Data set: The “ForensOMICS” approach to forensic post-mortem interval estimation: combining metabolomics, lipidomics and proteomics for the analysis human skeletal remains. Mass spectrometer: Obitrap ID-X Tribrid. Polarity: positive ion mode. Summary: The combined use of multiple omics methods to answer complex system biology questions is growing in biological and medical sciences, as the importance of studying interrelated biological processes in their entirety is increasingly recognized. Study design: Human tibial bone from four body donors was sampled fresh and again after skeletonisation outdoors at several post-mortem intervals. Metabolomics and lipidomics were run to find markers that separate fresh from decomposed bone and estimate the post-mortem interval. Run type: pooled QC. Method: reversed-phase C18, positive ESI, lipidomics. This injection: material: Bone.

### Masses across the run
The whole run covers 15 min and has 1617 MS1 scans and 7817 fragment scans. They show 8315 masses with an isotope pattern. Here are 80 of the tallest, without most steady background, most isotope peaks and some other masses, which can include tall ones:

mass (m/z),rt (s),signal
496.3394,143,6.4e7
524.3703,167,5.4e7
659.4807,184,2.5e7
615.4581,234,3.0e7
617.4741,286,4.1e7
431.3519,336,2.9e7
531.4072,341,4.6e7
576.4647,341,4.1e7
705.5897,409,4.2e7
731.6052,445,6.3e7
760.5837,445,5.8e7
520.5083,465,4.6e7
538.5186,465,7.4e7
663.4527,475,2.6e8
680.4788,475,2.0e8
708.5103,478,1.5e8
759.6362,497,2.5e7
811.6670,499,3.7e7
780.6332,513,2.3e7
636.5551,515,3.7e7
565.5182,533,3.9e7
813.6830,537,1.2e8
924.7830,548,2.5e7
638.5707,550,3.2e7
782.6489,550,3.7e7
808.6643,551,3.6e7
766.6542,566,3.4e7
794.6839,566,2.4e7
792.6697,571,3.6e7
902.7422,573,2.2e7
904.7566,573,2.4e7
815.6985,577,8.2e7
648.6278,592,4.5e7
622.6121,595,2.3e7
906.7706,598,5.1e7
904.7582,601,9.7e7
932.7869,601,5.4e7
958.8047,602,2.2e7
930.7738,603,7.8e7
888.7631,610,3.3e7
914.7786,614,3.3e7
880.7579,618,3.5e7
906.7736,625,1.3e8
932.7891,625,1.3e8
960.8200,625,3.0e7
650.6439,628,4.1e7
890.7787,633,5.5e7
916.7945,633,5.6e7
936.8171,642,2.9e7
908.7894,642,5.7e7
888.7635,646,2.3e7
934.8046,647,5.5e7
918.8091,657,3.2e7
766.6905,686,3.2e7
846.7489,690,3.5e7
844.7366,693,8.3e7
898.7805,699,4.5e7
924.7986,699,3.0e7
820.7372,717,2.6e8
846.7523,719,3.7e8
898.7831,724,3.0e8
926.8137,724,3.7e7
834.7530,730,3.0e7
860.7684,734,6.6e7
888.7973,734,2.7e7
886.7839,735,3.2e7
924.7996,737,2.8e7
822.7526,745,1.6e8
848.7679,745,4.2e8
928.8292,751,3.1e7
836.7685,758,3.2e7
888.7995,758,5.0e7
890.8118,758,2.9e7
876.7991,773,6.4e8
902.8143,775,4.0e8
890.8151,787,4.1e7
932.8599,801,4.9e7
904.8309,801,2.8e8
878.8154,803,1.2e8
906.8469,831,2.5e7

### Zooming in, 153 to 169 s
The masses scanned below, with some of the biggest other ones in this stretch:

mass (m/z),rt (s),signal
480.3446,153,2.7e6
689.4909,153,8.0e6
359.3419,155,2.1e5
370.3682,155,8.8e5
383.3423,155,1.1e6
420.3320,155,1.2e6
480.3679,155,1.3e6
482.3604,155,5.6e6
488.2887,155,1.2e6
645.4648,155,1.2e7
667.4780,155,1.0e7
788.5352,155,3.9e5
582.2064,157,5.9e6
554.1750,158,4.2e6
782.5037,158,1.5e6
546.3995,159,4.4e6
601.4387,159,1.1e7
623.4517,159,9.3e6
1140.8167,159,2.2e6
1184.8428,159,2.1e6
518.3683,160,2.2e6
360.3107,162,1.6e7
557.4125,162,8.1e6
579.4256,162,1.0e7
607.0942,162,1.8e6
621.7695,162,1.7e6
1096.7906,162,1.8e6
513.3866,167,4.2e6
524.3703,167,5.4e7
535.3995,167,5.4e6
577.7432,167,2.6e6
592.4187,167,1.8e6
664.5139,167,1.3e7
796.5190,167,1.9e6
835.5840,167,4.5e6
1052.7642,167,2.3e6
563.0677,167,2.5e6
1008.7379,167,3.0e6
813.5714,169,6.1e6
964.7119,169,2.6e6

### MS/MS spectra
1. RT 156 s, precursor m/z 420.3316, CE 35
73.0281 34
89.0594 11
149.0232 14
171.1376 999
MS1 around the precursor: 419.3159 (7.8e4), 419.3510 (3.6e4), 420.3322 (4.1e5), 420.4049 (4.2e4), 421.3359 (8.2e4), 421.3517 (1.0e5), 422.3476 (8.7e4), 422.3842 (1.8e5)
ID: Tentatively Triethylene glycol bis(2-ethylhexanoate), CCCCC(CC)C(=O)OCCOCCOCCOC(=O)C(CC)CCCC (C22H42O6, [M+NH4]+). Estimated probability 0.60.
Peak formulas, by exact mass:
- 171.1376: C10H19O2+
Possible structures for C22H42O6 [M+NH4]+ (probability):
- Triethylene glycol bis(2-ethylhexanoate), CCCCC(CC)C(=O)OCCOCCOCCOC(=O)C(CC)CCCC: 0.60
- something else: 0.40

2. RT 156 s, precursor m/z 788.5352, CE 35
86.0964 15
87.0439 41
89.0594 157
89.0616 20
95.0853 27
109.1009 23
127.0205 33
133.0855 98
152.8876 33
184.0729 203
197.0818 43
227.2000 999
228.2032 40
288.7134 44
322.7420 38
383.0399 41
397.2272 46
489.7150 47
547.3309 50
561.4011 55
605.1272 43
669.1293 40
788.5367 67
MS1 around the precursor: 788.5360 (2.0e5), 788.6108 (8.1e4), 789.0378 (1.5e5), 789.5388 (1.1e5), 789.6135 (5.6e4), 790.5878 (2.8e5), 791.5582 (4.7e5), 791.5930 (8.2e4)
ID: Composition C38H78NO15+; not identified further. Estimated probability 0.93.
Peak formulas, by exact mass:
- 87.0439: C4H7O2+
- 89.0594: C4H9O2+
- 133.0855: C6H13O3+
- 227.2000: C14H27O2+
- 547.3309: C24H51O13+
- 788.5367: C38H78NO15+ precursor
Possible structures for C38H74O15 [M+NH4]+ (probability):
- CCCCCCCCCCCC(=O)OCCOCCOCCOCCOCCOCCOCCOCCOCCOCCOCCOCCOC(C)=O: 0.13
- CCCCCCCCCCCC(=O)OCCOCCOCCOCCOCCOCCOCCOCCOCCOCCOCCOCCC(=O)OC: 0.06
- something else: 0.81

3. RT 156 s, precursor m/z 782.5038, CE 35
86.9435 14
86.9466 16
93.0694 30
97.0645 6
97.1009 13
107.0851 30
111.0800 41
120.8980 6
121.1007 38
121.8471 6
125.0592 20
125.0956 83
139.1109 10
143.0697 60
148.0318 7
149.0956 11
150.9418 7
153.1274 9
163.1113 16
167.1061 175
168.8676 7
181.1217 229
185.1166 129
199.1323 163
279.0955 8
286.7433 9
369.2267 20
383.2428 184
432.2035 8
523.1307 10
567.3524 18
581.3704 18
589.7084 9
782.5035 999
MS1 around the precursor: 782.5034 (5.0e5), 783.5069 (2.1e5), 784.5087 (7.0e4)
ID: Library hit: Dinactin; C42H68O12; [M+NH4]+; C1(C)CC2CCC(O2)C(C)C(=O)OC(CC)CC2CCC(O2)C(C)C(=O)OC(C)CC2CCC(O2)C(C)C(=O)OC(CC)CC2CCC(O2)C(C)C(=O)O1.
Peak formulas, by exact mass:
- 93.0694: C7H9+
- 111.0800: C7H11O+
- 121.1007: C9H13+
- 125.0956: C8H13O+
- 143.0697: C7H11O3+
- 163.1113: C11H15O+
- 167.1061: C10H15O2+
- 181.1217: C11H17O2+
- 185.1166: C10H17O3+
- 199.1323: C11H19O3+
- 369.2267: C20H33O6+
- 383.2428: C21H35O6+
- 782.5035: C42H72NO12+ precursor

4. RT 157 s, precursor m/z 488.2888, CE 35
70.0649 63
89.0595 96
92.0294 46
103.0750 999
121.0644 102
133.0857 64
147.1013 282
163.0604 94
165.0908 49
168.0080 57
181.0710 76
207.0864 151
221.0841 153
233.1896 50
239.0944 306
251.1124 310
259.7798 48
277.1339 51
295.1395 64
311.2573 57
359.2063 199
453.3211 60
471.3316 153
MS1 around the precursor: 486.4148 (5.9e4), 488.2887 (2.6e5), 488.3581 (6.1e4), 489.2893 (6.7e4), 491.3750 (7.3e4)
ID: Fragments with one fitting formula: 147.1013 C7H15O3+, 133.0857 C6H13O3+, 121.0644 C8H9O+, 103.0750 C5H11O2+, 89.0595 C4H9O2+, 70.0649 C4H8N+. No formula scored well. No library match.

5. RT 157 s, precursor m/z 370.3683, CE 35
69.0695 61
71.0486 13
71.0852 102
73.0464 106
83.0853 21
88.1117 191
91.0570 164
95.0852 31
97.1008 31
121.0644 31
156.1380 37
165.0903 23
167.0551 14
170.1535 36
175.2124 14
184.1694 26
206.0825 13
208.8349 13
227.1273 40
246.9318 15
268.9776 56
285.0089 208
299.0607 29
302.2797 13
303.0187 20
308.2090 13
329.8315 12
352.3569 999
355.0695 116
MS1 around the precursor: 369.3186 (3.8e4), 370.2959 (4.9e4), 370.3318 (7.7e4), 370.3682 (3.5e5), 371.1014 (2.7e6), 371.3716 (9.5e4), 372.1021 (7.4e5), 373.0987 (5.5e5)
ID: Ion formula probably C23H48NO2+. Estimated probability 0.79.
Peak formulas, by exact mass:
- 69.0695: C5H9+
- 71.0852: C5H11+
- 88.1117: C5H14N+
- 352.3569: C23H46NO+ loss of H2O

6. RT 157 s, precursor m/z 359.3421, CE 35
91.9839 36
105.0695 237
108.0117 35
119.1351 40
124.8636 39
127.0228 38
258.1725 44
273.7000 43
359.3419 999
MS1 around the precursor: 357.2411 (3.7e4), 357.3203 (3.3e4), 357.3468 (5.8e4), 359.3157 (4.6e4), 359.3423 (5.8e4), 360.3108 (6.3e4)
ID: Ion formula probably C24H43N2+. A better scan would help confirm this.

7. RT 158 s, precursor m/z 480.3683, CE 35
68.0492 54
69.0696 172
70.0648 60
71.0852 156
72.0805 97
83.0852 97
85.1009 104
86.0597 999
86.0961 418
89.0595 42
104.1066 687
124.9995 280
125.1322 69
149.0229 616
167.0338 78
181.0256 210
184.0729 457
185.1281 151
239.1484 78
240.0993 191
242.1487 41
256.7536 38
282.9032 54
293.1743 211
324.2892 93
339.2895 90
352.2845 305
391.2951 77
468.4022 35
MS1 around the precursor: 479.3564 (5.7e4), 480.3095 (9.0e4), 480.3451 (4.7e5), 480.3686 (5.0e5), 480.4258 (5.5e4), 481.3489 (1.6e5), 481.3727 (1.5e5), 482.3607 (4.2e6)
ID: Fragments with one fitting formula: 125.1322 C9H17+, 104.1066 C5H14NO+, 86.0961 C5H12N+, 86.0597 C4H8NO+, 85.1009 C6H13+, 83.0852 C6H11+, 72.0805 C4H10N+, 71.0852 C5H11+, 70.0648 C4H8N+, 69.0696 C5H9+, 68.0492 C4H6N+. Commonly read as 104.1066 (choline), though other structures fit. No formula scored well. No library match. The spectrum may be mixed.

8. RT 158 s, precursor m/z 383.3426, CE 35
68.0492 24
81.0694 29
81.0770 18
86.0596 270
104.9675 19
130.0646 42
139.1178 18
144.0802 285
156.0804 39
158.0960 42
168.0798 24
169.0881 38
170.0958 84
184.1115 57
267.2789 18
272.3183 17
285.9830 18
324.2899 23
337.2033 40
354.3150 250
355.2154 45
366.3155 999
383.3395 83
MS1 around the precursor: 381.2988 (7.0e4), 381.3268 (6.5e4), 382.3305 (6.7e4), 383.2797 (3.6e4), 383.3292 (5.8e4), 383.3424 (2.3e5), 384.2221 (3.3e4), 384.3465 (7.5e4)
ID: C26H43N2+; most likely C26H42N2 as [M+H]+. No structure assigned. Estimated probability 0.75.
Peak formulas, by exact mass:
- 130.0646: C9H8N+
- 144.0802: C10H10N+
- 158.0960: C11H12N+
- 170.0958: C12H12N+
- 184.1115: C13H14N+
- 354.3150: C25H40N+ loss of CH3N
- 366.3155: C26H40N+ loss of NH3
- 383.3395: C26H43N2+ precursor
Possible structures for C26H42N2 [M+H]+ (probability):
- 1-pentadecyl-2,3,4,9-tetrahydro-1H-pyrido[3,4-b]indole, CCCCCCCCCCCCCCCC1NCCc2c1[nH]c1ccccc21: 0.50
- something else: 0.50

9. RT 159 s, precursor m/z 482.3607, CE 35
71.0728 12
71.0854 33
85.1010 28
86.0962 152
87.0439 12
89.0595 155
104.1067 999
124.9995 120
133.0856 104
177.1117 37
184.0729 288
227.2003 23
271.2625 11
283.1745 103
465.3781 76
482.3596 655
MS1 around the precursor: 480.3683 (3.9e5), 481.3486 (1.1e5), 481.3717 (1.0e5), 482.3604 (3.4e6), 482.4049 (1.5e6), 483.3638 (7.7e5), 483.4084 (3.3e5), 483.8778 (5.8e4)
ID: Tentatively the lipid LPC O-16:0 (C24H52NO6P, [M+H]+). Estimated probability 0.52.
Peak formulas, by exact mass:
- 86.0962: C5H12N+
- 104.1067: C5H14NO+
- 124.9995: C2H6O4P+
- 184.0729: C5H15NO4P+
- 482.3596: C24H53NO6P+ precursor

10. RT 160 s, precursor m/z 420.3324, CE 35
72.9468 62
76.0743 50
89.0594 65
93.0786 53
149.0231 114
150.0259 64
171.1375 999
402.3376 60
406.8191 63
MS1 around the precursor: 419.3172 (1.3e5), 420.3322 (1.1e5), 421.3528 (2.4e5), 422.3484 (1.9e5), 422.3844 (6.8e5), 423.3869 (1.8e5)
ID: Ion formula probably C22H46NO6+. A better scan would help confirm this. Estimated probability 0.74.
Peak formulas, by exact mass:
- 171.1375: C10H19O2+

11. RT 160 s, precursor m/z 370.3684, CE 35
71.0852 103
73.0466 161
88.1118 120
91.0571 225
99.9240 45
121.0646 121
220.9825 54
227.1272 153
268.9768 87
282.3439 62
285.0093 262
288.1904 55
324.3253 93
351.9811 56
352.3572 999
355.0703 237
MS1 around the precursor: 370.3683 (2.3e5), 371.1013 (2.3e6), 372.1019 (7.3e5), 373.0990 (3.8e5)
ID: Ion formula probably C23H48NO2+. Estimated probability 0.79.
Peak formulas, by exact mass:
- 71.0852: C5H11+
- 88.1118: C5H14N+
- 324.3253: C21H42NO+ loss of C2H6O
- 352.3572: C23H46NO+ loss of H2O

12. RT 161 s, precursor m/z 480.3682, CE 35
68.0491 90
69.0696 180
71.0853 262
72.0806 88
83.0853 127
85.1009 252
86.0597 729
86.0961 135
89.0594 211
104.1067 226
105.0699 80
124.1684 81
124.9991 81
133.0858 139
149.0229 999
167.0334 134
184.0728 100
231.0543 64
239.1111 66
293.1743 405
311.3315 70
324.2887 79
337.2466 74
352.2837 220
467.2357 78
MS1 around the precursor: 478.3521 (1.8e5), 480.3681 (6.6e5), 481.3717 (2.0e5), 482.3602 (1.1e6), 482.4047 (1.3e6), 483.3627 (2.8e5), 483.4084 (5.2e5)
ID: Ion formula probably C28H50NO5+. A better scan would help confirm this. Estimated probability 0.74.
Peak formulas, by exact mass:
- 69.0696: C5H9+
- 71.0853: C5H11+
- 83.0853: C6H11+
- 85.1009: C6H13+
- 105.0699: C8H9+
- 149.0229: C8H5O3+
- 167.0334: C8H7O4+
- 293.1743: C17H25O4+
- 324.2887: C20H38NO2+
- 352.2837: C21H38NO3+

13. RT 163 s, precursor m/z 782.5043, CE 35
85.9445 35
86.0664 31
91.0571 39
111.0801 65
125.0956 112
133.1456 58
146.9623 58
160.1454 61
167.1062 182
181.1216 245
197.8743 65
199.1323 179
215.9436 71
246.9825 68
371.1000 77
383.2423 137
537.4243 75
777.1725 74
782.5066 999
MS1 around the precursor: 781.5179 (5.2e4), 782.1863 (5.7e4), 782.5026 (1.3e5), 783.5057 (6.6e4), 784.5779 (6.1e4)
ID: Composition C42H72NO12+; not identified further. Estimated probability 0.98.
Peak formulas, by exact mass:
- 111.0801: C7H11O+
- 125.0956: C8H13O+
- 167.1062: C10H15O2+
- 181.1216: C11H17O2+
- 199.1323: C11H19O3+
- 371.1000: C19H17NO7+•
- 383.2423: C21H35O6+
- 782.5066: C42H72NO12+ precursor

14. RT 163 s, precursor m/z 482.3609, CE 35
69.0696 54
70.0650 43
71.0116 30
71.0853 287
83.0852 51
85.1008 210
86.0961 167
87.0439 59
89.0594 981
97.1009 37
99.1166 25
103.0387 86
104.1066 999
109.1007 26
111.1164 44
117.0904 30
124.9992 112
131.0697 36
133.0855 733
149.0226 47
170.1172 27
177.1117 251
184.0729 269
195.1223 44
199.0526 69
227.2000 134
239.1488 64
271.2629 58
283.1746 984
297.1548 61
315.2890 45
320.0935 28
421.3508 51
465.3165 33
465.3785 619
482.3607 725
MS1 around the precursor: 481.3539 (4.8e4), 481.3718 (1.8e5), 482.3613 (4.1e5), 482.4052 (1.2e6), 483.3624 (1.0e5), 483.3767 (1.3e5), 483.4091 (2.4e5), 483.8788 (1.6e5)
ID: Ion formula probably C24H53NO6P+. Estimated probability 0.51. The spectrum may be mixed.
Peak formulas, by exact mass:
- 69.0696: C5H9+
- 70.0650: C4H8N+
- 71.0853: C5H11+
- 83.0852: C6H11+
- 85.1008: C6H13+
- 86.0961: C5H12N+
- 87.0439: C4H7O2+
- 103.0387: C4H7O3+
- 104.1066: C5H14NO+
- 111.1164: C8H15+
- 124.9992: C2H6O4P+
- 184.0729: C5H15NO4P+
- 227.2000: C14H27O2+
- 271.2629: C17H35O2+
- 315.2890: C19H39O3+
- 482.3607: C24H53NO6P+ precursor

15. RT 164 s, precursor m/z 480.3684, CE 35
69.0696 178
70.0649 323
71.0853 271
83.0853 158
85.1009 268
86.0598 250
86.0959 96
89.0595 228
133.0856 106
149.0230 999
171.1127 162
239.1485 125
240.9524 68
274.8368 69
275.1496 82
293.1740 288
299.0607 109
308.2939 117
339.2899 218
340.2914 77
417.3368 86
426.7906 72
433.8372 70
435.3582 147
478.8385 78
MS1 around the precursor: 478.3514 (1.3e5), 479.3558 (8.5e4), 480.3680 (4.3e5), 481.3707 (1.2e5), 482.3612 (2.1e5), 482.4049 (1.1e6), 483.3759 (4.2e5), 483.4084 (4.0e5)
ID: Ion formula probably C28H50NO5+. A better scan would help confirm this. Estimated probability 0.75.
Peak formulas, by exact mass:
- 69.0696: C5H9+
- 71.0853: C5H11+
- 83.0853: C6H11+
- 85.1009: C6H13+
- 149.0230: C8H5O3+
- 293.1740: C17H25O4+
- 308.2939: C20H38NO+

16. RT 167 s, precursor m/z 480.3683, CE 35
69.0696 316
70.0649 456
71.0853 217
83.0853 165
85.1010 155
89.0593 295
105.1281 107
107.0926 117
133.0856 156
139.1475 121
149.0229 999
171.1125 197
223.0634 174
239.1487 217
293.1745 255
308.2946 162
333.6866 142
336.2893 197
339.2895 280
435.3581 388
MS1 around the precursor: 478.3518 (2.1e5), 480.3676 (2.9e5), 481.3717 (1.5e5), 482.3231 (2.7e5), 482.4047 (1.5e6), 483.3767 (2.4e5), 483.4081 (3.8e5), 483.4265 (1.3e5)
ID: Ion formula probably C28H50NO5+. A better scan would help confirm this. Estimated probability 0.75.
Peak formulas, by exact mass:
- 69.0696: C5H9+
- 71.0853: C5H11+
- 83.0853: C6H11+
- 85.1010: C6H13+
- 139.1475: C10H19+
- 149.0229: C8H5O3+
- 293.1745: C17H25O4+
- 308.2946: C20H38NO+
- 336.2893: C21H38NO2+
- 339.2895: C21H39O3+

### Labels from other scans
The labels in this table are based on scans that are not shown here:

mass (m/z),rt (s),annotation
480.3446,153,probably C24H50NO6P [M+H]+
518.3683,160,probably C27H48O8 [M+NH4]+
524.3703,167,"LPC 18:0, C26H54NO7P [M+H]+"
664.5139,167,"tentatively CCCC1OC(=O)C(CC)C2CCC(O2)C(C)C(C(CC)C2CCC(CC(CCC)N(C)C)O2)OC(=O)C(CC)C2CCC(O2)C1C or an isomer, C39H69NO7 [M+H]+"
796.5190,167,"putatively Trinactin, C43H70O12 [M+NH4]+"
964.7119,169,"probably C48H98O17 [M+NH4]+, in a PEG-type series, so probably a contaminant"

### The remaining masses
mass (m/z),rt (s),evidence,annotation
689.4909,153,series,"probably a PEG-type polymer or detergent, one of a series with steps of C2H4O"
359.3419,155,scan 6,tentatively C24H43N2+
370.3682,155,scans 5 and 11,tentatively C23H48NO2+
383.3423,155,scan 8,probably C26H42N2 [M+H]+
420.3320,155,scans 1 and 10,"tentatively Triethylene glycol bis(2-ethylhexanoate), C22H42O6 [M+NH4]+, usually a lab contaminant"
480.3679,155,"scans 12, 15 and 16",tentatively C28H50NO5+
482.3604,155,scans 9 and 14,"tentatively LPC O-16:0, C24H52NO6P [M+H]+"
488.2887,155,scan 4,unlabelled
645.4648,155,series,"probably a PEG-type polymer or detergent, one of a series with steps of C2H4O"
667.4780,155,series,"probably a PEG-type polymer or detergent, one of a series with steps of C2H4O"
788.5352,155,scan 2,C38H78NO15+
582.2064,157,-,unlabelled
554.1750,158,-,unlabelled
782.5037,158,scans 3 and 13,"putatively Dinactin, C42H68O12 [M+NH4]+"
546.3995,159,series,"probably a PEG-type polymer or detergent, one of a series with steps of C2H4O"
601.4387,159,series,"probably a PEG-type polymer or detergent, one of a series with steps of C2H4O"
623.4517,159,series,"probably a PEG-type polymer or detergent, one of a series with steps of C2H4O"
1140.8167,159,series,"probably a PEG-type polymer or detergent, one of a series with steps of C2H4O"
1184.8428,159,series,"probably a PEG-type polymer or detergent, one of a series with steps of C2H4O"
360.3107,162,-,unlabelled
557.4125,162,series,"probably a PEG-type polymer or detergent, one of a series with steps of C2H4O"
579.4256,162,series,"probably a PEG-type polymer or detergent, one of a series with steps of C2H4O"
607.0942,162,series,"probably a PEG-type polymer or detergent, one of a series with steps of C2H4O"
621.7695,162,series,"probably a PEG-type polymer or detergent, one of a series with steps of C2H4O"
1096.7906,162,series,"probably a PEG-type polymer or detergent, one of a series with steps of C2H4O"
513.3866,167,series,"probably a PEG-type polymer or detergent, one of a series with steps of C2H4O"
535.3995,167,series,"probably a PEG-type polymer or detergent, one of a series with steps of C2H4O"
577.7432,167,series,"probably a PEG-type polymer or detergent, one of a series with steps of C2H4O"
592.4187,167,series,"probably a PEG-type polymer or detergent, one of a series with steps of C2H4O"
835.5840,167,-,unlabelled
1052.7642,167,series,"probably a PEG-type polymer or detergent, one of a series with steps of C2H4O"
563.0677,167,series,"probably a PEG-type polymer or detergent, one of a series with steps of C2H4O"
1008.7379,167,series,"probably a PEG-type polymer or detergent, one of a series with steps of C2H4O"
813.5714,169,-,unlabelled